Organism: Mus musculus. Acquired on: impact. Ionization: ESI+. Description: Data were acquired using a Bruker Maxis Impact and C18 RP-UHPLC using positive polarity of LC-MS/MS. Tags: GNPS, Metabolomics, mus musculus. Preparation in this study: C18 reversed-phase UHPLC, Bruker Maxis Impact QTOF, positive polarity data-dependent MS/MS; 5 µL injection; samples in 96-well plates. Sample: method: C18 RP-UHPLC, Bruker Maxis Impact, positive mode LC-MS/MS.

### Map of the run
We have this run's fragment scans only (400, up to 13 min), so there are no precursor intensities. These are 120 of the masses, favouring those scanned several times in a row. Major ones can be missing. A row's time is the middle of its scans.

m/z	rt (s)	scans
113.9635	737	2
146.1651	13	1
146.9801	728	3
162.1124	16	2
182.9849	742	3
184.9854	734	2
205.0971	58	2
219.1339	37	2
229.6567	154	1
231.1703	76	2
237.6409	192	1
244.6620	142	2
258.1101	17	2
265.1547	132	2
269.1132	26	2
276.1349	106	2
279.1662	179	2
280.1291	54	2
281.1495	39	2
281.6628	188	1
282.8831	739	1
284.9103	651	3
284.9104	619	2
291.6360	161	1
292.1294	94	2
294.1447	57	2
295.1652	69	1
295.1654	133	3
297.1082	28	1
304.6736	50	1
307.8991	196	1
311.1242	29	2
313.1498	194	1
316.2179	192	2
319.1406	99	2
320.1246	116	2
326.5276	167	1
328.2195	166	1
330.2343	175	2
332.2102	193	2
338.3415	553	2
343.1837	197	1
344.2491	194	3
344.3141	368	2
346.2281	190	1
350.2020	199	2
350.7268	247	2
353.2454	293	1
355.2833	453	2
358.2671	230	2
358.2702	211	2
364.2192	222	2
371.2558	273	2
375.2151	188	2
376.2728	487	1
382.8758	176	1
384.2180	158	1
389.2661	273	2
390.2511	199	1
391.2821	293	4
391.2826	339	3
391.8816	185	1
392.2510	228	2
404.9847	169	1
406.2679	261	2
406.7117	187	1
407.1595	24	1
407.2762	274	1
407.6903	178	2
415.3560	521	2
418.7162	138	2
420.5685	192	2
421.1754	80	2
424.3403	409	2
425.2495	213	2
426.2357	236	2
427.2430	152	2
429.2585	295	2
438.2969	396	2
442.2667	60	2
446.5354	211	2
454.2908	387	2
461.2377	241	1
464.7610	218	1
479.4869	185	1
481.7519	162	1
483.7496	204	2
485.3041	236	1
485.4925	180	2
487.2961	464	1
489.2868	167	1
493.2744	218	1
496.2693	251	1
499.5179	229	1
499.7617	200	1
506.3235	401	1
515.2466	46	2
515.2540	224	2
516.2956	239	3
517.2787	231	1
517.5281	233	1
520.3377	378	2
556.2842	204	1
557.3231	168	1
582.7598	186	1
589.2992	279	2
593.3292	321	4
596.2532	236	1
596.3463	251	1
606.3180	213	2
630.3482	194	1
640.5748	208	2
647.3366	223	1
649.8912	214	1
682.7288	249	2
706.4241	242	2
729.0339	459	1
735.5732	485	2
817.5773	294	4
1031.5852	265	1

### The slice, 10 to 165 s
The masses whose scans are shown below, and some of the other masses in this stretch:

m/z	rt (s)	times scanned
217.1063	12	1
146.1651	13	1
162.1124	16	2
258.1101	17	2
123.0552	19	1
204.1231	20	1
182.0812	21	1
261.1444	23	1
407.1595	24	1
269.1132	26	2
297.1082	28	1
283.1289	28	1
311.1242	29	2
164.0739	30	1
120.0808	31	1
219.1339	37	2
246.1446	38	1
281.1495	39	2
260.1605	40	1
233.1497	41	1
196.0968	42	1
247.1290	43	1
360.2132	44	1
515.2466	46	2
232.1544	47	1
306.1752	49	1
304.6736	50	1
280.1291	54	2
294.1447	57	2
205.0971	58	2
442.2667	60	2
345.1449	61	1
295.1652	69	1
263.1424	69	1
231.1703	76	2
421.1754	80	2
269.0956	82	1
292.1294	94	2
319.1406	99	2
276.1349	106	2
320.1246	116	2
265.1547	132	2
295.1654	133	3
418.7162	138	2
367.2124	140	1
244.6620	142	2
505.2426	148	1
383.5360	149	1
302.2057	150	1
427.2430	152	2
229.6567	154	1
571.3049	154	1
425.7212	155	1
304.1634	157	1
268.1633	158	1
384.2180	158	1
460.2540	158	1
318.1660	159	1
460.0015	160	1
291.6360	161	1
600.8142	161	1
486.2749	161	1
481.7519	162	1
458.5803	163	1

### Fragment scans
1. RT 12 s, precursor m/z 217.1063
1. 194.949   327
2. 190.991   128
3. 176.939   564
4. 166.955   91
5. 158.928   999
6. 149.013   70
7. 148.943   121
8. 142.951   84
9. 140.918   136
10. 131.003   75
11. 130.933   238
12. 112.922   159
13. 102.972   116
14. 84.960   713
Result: Likely inorganic or metal-containing ion.

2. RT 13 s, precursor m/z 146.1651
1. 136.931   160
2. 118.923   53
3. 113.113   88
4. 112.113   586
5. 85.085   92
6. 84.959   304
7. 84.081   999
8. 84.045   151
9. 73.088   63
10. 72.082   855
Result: Likely spermidine, NCCCCNCCCN (C7H19N3, [M+H]+). Some main peaks are unassigned, so the spectrum may be mixed.

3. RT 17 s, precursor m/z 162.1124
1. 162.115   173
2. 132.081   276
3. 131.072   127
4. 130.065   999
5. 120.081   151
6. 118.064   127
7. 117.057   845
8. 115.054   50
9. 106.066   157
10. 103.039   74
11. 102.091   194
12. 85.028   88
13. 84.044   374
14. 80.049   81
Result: The ion is C7H16NO3+. Some main peaks are unassigned, so the spectrum may be mixed.

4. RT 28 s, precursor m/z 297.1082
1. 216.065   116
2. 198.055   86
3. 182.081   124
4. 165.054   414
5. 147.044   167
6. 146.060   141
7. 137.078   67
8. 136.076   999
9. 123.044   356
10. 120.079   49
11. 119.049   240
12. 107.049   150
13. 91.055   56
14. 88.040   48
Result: Likely Aspartyltyrosine, NC(CC(=O)O)C(=O)NC(Cc1ccc(O)cc1)C(=O)O or a close isomer (C13H16N2O6, [M+H]+). Class: Carboxylic acids and derivatives.
Assigned peaks: m/z 216.065 C12H10NO3+; m/z 198.055 C12H8NO2+; m/z 182.081 C9H12NO3+; m/z 165.054 C9H9O3+; m/z 147.044 C9H7O2+; m/z 146.060 C9H8NO+; m/z 136.076 C8H10NO+; m/z 123.044 C7H7O2+; m/z 119.049 C8H7O+; m/z 107.049 C7H7O+; m/z 91.055 C7H7+; m/z 88.040 C3H6NO2+

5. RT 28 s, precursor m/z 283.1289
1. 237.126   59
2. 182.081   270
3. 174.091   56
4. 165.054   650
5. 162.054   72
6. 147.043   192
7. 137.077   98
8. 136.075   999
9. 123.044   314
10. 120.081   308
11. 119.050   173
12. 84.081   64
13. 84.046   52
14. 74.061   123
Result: Tentatively Thr-Tyr, CC(O)C(N)C(=O)NC(Cc1ccc(O)cc1)C(=O)O or a related isomer (C13H18N2O5, [M+H]+). Class: Carboxylic acids and derivatives.
Assigned peaks: m/z 182.081 C9H12NO3+; m/z 174.091 C11H12NO+; m/z 165.054 C9H9O3+; m/z 162.054 C9H8NO2+; m/z 147.043 C9H7O2+; m/z 136.075 C8H10NO+; m/z 123.044 C7H7O2+; m/z 119.050 C8H7O+; m/z 84.081 C5H10N+; m/z 74.061 C3H8NO+

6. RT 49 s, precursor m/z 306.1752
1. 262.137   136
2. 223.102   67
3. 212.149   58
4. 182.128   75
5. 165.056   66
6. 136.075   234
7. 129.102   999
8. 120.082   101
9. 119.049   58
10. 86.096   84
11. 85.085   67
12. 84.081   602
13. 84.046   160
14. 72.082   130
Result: Fragments with one fitting formula: 86.096 C5H12N+, 84.081 C5H10N+, 84.046 C4H6NO+, 72.082 C4H10N+. Commonly read as 84.081 (lysine or pipecolate immonium), 84.046 (glutamate or glutamine fragment), though other structures fit.

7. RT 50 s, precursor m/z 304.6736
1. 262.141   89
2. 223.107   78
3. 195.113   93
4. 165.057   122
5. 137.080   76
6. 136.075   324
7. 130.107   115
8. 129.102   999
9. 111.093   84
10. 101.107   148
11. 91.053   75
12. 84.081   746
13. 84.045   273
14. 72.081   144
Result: Fragments with one fitting formula: 101.107 C5H13N2+, 84.081 C5H10N+, 84.045 C4H6NO+, 72.081 C4H10N+. Commonly read as 84.081 (lysine or pipecolate immonium), 84.045 (glutamate or glutamine fragment), though other structures fit.

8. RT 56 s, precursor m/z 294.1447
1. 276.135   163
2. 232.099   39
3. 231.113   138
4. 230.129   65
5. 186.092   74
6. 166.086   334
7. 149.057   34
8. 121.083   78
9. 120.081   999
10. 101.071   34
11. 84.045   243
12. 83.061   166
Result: Likely Gln-Phe, NC(=O)CCC(N)C(=O)NC(Cc1ccccc1)C(=O)O or a close isomer (C14H19N3O4, [M+H]+).
Assigned peaks: m/z 276.135 C14H18N3O3+ loss of H2O; m/z 231.113 C13H15N2O2+ loss of CH5NO2; m/z 230.129 C13H16N3O+ loss of CH2O2 + H2O; m/z 186.092 C12H12NO+; m/z 166.086 C9H12NO2+; m/z 84.045 C4H6NO+; m/z 83.061 C4H7N2+

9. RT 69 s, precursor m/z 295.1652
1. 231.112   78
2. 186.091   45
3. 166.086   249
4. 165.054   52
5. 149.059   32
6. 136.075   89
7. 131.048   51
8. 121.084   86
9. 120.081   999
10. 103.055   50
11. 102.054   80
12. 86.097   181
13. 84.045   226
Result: Tentatively H-Leu-Tyr-OH, CC(C)CC(N)C(=O)NC(Cc1ccc(O)cc1)C(=O)O or a related isomer (C15H22N2O4, [M+H]+). Class: Carboxylic acids and derivatives.
Assigned peaks: m/z 231.112 C13H15N2O2+; m/z 186.091 C12H12NO+; m/z 166.086 C9H12NO2+; m/z 165.054 C9H9O3+; m/z 136.075 C8H10NO+; m/z 131.048 C9H7O+; m/z 103.055 C8H7+; m/z 102.054 C4H8NO2+; m/z 86.097 C5H12N+; m/z 84.045 C4H6NO+

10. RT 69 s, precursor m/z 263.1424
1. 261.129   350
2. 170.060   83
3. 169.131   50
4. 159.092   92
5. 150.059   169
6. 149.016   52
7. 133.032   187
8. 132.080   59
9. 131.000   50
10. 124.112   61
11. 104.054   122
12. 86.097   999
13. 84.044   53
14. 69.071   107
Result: Likely formula C11H22N2O3S ([M+H]+, ion C11H23N2O3S+). Class: Carboxylic acids and derivatives. This scan alone may not settle the call.
Assigned peaks: m/z 169.131 C9H17N2O+ loss of C2H6O2S; m/z 159.092 C10H11N2+; m/z 150.059 C5H12NO2S+; m/z 133.032 C5H9O2S+; m/z 132.080 C9H10N+; m/z 124.112 C8H14N+; m/z 104.054 C4H10NS+; m/z 86.097 C5H12N+; m/z 84.044 C4H6NO+; m/z 69.071 C5H9+
Candidates for C11H22N2O3S [M+H]+, with the chance of each: CCCCC(N)C(=O)NC(CCSC)C(=O)O 0.04; Leu-met, CSCCC(NC(=O)C(N)CC(C)C)C(=O)O 0.03; H-Ile-Met-OH, CCC(C)C(N)C(=O)NC(CCSC)C(=O)O 0.03; none of these 0.90

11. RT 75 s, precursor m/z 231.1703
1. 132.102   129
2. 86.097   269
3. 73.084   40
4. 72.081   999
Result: Likely formula C11H22N2O3 ([M+H]+, ion C11H23N2O3+). This scan alone may not settle the call.
Assigned peaks: m/z 132.102 C6H14NO2+ loss of C5H9NO; m/z 86.097 C5H12N+; m/z 72.081 C4H10N+
Candidates for C11H22N2O3 [M+H]+, with the chance of each: Valylleucine, CC(C)CC(NC(=O)C(N)C(C)C)C(=O)O 0.32; ValylIsoleucine, CCC(C)C(NC(=O)C(N)C(C)C)C(=O)O 0.06; none of these 0.62

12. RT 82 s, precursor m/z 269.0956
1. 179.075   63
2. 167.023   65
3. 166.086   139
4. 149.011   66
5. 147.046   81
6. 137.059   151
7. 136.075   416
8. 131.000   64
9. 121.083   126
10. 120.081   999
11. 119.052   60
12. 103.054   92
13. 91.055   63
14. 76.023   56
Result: Candidate ion formulas, none certain: C12H17N2O3S+ 0.15.

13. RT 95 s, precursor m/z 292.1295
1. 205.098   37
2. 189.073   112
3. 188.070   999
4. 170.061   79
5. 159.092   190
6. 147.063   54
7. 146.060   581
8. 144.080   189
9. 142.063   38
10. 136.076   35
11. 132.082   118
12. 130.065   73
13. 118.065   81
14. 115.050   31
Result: Tentatively NC(CO)C(=O)NC(Cc1c[nH]c2ccccc12)C(=O)O or a related isomer (C14H17N3O4, [M+H]+). Class: Carboxylic acids and derivatives.
Assigned peaks: m/z 188.070 C11H10NO2+; m/z 170.061 C11H8NO+; m/z 159.092 C10H11N2+; m/z 146.060 C9H8NO+; m/z 144.080 C10H10N+; m/z 132.082 C9H10N+; m/z 130.065 C9H8N+; m/z 118.065 C8H8N+

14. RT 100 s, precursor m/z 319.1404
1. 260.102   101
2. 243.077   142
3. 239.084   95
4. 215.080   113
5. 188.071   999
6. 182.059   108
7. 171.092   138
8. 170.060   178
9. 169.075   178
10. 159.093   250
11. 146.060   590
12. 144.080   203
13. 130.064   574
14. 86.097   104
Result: Likely Asn-Trp, NC(=O)CC(N)C(=O)NC(Cc1c[nH]c2ccccc12)C(=O)O or a close isomer (C15H18N4O4, [M+H]+). Class: Carboxylic acids and derivatives.
Assigned peaks: m/z 260.102 C13H14N3O3+ loss of C2H5NO; m/z 243.077 C13H11N2O3+ loss of C2H8N2O; m/z 215.080 C12H11N2O2+; m/z 188.071 C11H10NO2+; m/z 182.059 C12H8NO+; m/z 171.092 C11H11N2+; m/z 170.060 C11H8NO+; m/z 169.075 C11H9N2+; m/z 159.093 C10H11N2+; m/z 146.060 C9H8NO+; m/z 144.080 C10H10N+; m/z 130.064 C9H8N+; m/z 86.097 C5H12N+

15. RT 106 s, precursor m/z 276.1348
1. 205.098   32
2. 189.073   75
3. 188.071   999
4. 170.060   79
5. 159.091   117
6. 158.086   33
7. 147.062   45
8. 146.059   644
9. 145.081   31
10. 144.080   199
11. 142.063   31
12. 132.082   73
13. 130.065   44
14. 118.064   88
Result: Likely Alanyl-tryptophan, CC(N)C(=O)NC(Cc1c[nH]c2ccccc12)C(=O)O or a close isomer (C14H17N3O3, [M+H]+). Class: Carboxylic acids and derivatives.
Assigned peaks: m/z 188.071 C11H10NO2+ loss of C3H8N2O; m/z 170.060 C11H8NO+; m/z 159.091 C10H11N2+; m/z 146.059 C9H8NO+; m/z 144.080 C10H10N+; m/z 132.082 C9H10N+; m/z 130.065 C9H8N+; m/z 118.064 C8H8N+

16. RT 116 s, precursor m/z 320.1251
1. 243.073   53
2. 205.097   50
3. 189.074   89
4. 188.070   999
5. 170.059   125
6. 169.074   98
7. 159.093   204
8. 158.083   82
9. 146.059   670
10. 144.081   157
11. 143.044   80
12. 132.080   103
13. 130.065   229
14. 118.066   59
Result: Tentatively aspartyltryptophan, NC(CC(=O)O)C(=O)NC(Cc1c[nH]c2ccccc12)C(=O)O or a related isomer (C15H17N3O5, [M+H]+). Class: Carboxylic acids and derivatives.
Assigned peaks: m/z 243.073 C13H11N2O3+ loss of C2H7NO2; m/z 205.097 C11H13N2O2+; m/z 188.070 C11H10NO2+; m/z 170.059 C11H8NO+; m/z 169.074 C11H9N2+; m/z 159.093 C10H11N2+; m/z 146.059 C9H8NO+; m/z 144.081 C10H10N+; m/z 143.044 C5H7N2O3+; m/z 132.080 C9H10N+; m/z 130.065 C9H8N+; m/z 118.066 C8H8N+

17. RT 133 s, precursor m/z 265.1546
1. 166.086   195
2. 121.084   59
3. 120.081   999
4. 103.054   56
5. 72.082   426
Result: Likely formula C14H20N2O3 ([M+H]+, ion C14H21N2O3+).
Assigned peaks: m/z 166.086 C9H12NO2+ loss of C5H9NO; m/z 103.054 C8H7+; m/z 72.082 C4H10N+
Candidates for C14H20N2O3 [M+H]+, with the chance of each: Valylphenylalanine, CC(C)C(N)C(=O)NC(Cc1ccccc1)C(=O)O 0.10; none of these 0.90

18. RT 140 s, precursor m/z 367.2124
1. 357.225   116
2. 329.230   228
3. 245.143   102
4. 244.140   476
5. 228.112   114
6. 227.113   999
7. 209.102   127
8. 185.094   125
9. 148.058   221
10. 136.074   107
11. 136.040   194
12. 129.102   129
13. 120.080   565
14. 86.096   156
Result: Fragments with one fitting formula: 86.096 C5H12N+. Commonly read as 86.096 (leucine or isoleucine immonium), though other structures fit.

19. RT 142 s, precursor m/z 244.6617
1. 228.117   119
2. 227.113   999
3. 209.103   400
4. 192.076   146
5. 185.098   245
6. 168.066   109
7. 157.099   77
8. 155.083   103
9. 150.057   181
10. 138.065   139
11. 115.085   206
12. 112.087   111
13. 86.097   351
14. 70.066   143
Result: Unassigned.

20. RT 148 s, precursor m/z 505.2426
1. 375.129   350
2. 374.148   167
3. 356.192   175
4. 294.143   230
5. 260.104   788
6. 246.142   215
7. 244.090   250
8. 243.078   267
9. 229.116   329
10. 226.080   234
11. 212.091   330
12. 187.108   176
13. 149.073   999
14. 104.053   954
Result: Candidate ion formulas, none certain: C25H37N4O5S+ 0.09.

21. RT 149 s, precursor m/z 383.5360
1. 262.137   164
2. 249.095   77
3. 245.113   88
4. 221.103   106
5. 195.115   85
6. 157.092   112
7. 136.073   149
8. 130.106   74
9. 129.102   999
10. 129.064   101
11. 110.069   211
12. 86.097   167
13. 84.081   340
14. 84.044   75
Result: Fragments with one fitting formula: 86.097 C5H12N+, 84.081 C5H10N+. Commonly read as 86.097 (leucine or isoleucine immonium), 84.081 (lysine or pipecolate immonium), though other structures fit.

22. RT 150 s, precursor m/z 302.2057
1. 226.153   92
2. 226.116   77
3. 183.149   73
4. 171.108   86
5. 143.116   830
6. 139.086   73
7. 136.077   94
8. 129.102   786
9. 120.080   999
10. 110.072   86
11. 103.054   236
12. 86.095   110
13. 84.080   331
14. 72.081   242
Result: Likely formula C14H27N3O4 ([M+H]+, ion C14H28N3O4+). This scan alone may not settle the call.
Assigned peaks: m/z 226.153 C11H20N3O2+ loss of C3H8O2; m/z 183.149 C10H19N2O+; m/z 143.116 C7H15N2O+; m/z 139.086 C7H11N2O+; m/z 136.077 C8H10NO+; m/z 103.054 C8H7+; m/z 86.095 C5H12N+; m/z 84.080 C5H10N+; m/z 72.081 C4H10N+
Candidates for C14H27N3O4 [M+H]+, with the chance of each: Ala-Leu-Val, CC(C)CC(NC(=O)C(C)N)C(=O)NC(C(=O)O)C(C)C 0.10; Ala-Ile-Val, CCC(C)C(NC(=O)C(C)N)C(=O)NC(C(=O)O)C(C)C 0.09; none of these 0.81

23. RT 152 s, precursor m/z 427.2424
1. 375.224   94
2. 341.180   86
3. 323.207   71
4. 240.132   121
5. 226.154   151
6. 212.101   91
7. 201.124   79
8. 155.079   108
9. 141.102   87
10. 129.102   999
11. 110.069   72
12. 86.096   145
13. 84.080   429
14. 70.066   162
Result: Fragments with one fitting formula: 86.096 C5H12N+, 84.080 C5H10N+, 70.066 C4H8N+. Commonly read as 84.080 (lysine or pipecolate immonium), 70.066 (proline immonium), though other structures fit. Candidate ion formulas, none certain: C21H35N2O7+ 0.12.

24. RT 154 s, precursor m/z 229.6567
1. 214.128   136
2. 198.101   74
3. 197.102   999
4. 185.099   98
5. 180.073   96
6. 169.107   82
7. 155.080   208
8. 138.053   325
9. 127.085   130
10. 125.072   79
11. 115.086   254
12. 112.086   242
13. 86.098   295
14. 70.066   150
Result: Unassigned.

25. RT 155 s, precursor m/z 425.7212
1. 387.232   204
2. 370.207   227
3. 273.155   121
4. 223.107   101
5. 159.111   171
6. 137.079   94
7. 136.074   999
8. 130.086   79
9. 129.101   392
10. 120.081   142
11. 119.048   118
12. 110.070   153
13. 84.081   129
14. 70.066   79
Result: Fragments with one fitting formula: 84.081 C5H10N+, 70.066 C4H8N+.

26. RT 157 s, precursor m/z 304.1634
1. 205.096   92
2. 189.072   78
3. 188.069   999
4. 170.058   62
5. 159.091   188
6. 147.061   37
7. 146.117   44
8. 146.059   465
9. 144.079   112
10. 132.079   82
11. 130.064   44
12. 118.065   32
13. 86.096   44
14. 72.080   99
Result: Tentatively Val-trp, CC(C)C(N)C(=O)NC(Cc1c[nH]c2ccccc12)C(=O)O or a related isomer (C16H21N3O3, [M+H]+). Class: Carboxylic acids and derivatives.
Assigned peaks: m/z 205.096 C11H13N2O2+ loss of C5H9NO; m/z 188.069 C11H10NO2+; m/z 170.058 C11H8NO+; m/z 159.091 C10H11N2+; m/z 146.117 C7H16NO2+; m/z 146.059 C9H8NO+; m/z 144.079 C10H10N+; m/z 132.079 C9H10N+; m/z 130.064 C9H8N+; m/z 86.096 C5H12N+; m/z 72.080 C4H10N+

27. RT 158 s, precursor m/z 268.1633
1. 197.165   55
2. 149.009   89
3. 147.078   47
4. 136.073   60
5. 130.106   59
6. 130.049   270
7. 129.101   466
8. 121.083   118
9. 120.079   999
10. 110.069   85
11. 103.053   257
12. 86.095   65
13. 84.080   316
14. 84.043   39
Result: Candidate ion formulas, none certain: C13H22N3O3+ 0.57. The first would be C13H21N3O3 as [M+H]+. If C13H22N3O3+: fragments: 197.165 C11H21N2O+, 136.073 C3H10N3O3+, 130.049 C5H8NO3+, 110.069 C5H8N3+, 103.053 C8H7+, 86.095 C5H12N+, 84.080 C5H10N+.

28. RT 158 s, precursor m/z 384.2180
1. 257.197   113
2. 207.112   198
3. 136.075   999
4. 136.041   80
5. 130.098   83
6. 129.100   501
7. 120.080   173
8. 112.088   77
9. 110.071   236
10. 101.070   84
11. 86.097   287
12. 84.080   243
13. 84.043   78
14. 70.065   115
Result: Fragments with one fitting formula: 101.070 C4H9N2O+, 86.097 C5H12N+, 84.080 C5H10N+, 70.065 C4H8N+. Commonly read as 86.097 (leucine or isoleucine immonium), 84.080 (lysine or pipecolate immonium), though other structures fit.

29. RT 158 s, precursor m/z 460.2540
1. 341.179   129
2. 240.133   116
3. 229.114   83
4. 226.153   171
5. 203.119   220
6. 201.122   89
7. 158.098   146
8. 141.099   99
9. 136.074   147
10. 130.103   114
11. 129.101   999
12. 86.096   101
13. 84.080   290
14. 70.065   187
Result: Fragments with one fitting formula: 86.096 C5H12N+, 84.080 C5H10N+, 70.065 C4H8N+. Commonly read as 84.080 (lysine or pipecolate immonium), 70.065 (proline immonium), though other structures fit.

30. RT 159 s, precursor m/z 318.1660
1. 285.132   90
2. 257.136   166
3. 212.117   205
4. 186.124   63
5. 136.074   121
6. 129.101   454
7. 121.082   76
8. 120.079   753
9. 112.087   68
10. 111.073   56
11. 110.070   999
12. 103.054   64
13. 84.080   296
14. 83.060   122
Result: Fragments with one fitting formula: 84.080 C5H10N+. Commonly read as 84.080 (lysine or pipecolate immonium), though other structures fit.

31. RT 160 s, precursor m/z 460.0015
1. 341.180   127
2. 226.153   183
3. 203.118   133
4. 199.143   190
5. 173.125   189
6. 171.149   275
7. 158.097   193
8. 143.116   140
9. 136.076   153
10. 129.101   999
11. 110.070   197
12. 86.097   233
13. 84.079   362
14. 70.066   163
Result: Fragments with one fitting formula: 86.097 C5H12N+, 84.079 C5H10N+, 70.066 C4H8N+. Commonly read as 86.097 (leucine or isoleucine immonium), 84.079 (lysine or pipecolate immonium), 70.066 (proline immonium), though other structures fit. Candidate ion formulas, none certain: C15H21BrClKN3O4+ 0.31.

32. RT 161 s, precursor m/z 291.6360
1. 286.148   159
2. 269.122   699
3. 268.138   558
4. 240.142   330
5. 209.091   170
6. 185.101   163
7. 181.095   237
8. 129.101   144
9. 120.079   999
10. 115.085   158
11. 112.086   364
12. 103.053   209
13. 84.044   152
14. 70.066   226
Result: Fragments with one fitting formula: 70.066 C4H8N+. Commonly read as 70.066 (proline immonium), though other structures fit.

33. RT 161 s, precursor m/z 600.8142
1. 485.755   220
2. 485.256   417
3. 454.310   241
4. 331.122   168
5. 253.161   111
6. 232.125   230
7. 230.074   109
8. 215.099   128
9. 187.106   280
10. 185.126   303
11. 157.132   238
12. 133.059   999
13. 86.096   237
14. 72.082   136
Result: Fragments with one fitting formula: 86.096 C5H12N+, 72.082 C4H10N+. Commonly read as 86.096 (leucine or isoleucine immonium), though other structures fit.

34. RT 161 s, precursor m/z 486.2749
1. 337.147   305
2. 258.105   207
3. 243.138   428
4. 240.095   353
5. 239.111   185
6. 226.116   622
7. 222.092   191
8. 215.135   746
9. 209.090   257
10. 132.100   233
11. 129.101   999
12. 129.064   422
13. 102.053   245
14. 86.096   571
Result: Fragments with one fitting formula: 102.053 C4H8NO2+, 86.096 C5H12N+. Commonly read as 86.096 (leucine or isoleucine immonium), though other structures fit.

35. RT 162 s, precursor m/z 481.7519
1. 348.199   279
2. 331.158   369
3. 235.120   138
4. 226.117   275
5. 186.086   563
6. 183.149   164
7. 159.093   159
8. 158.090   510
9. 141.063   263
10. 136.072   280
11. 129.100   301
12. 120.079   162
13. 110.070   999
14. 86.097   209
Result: Fragments with one fitting formula: 86.097 C5H12N+. Commonly read as 86.097 (leucine or isoleucine immonium), though other structures fit.

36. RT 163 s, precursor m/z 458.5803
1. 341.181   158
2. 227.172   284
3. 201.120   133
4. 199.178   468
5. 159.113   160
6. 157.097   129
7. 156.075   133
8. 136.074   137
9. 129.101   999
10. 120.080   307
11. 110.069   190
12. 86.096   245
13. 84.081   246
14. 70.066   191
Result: Fragments with one fitting formula: 86.096 C5H12N+, 84.081 C5H10N+, 70.066 C4H8N+. Commonly read as 86.096 (leucine or isoleucine immonium), 84.081 (lysine or pipecolate immonium), 70.066 (proline immonium), though other structures fit.

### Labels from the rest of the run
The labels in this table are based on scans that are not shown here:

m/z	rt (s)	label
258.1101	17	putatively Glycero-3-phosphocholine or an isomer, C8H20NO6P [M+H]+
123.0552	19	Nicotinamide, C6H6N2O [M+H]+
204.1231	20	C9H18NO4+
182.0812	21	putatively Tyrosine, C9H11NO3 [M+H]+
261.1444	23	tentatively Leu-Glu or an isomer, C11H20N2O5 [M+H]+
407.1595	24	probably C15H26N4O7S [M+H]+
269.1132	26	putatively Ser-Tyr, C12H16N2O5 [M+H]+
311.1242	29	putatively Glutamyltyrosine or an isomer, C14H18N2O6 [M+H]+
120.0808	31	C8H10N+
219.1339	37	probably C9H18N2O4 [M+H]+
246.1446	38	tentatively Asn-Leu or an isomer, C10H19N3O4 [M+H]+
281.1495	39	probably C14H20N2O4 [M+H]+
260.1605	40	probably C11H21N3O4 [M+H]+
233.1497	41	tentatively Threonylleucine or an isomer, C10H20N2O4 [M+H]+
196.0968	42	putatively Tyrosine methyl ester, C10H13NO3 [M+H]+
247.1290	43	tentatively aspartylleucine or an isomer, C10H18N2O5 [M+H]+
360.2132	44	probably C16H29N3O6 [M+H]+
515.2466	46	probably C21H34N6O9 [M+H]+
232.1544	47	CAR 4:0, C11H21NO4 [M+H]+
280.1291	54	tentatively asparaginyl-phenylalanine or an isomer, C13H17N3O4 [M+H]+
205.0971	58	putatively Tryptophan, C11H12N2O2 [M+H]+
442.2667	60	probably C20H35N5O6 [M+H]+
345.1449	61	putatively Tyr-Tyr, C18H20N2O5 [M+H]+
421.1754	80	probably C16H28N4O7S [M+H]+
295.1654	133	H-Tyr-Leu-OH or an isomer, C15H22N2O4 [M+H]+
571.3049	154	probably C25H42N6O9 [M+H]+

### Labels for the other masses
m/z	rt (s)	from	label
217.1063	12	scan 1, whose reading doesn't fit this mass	unknown
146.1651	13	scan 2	likely spermidine, C7H19N3 [M+H]+ (the spectrum may be mixed)
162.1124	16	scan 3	probably C7H16NO3+ (the spectrum may be mixed)
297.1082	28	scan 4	likely Aspartyltyrosine or an isomer, C13H16N2O6 [M+H]+
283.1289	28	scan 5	tentatively Thr-Tyr or an isomer, C13H18N2O5 [M+H]+
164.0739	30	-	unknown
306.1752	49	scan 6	unknown
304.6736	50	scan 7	unknown
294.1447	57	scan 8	likely Gln-Phe or an isomer, C14H19N3O4 [M+H]+
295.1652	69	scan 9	tentatively H-Leu-Tyr-OH or an isomer, C15H22N2O4 [M+H]+
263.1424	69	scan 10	probably C11H22N2O3S [M+H]+
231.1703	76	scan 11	probably C11H22N2O3 [M+H]+
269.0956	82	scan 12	unknown
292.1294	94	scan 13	tentatively NC(CO)C(=O)NC(Cc1c[nH]c2ccccc12)C(=O)O or an isomer, C14H17N3O4 [M+H]+
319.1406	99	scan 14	likely Asn-Trp or an isomer, C15H18N4O4 [M+H]+
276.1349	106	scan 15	likely Alanyl-tryptophan or an isomer, C14H17N3O3 [M+H]+
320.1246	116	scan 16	tentatively aspartyltryptophan or an isomer, C15H17N3O5 [M+H]+
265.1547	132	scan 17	probably C14H20N2O3 [M+H]+
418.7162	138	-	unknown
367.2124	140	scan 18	unknown
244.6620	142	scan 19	unknown
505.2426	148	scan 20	unknown
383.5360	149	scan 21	unknown
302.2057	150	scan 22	probably C14H27N3O4 [M+H]+
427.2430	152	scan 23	unknown
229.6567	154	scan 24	unknown
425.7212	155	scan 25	unknown
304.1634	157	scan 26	tentatively Val-trp or an isomer, C16H21N3O3 [M+H]+
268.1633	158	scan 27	unknown
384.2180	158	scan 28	unknown
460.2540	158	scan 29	unknown
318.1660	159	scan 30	unknown
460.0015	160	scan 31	unknown
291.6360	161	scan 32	unknown
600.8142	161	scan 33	unknown
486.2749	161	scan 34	unknown
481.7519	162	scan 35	unknown
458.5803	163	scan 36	unknown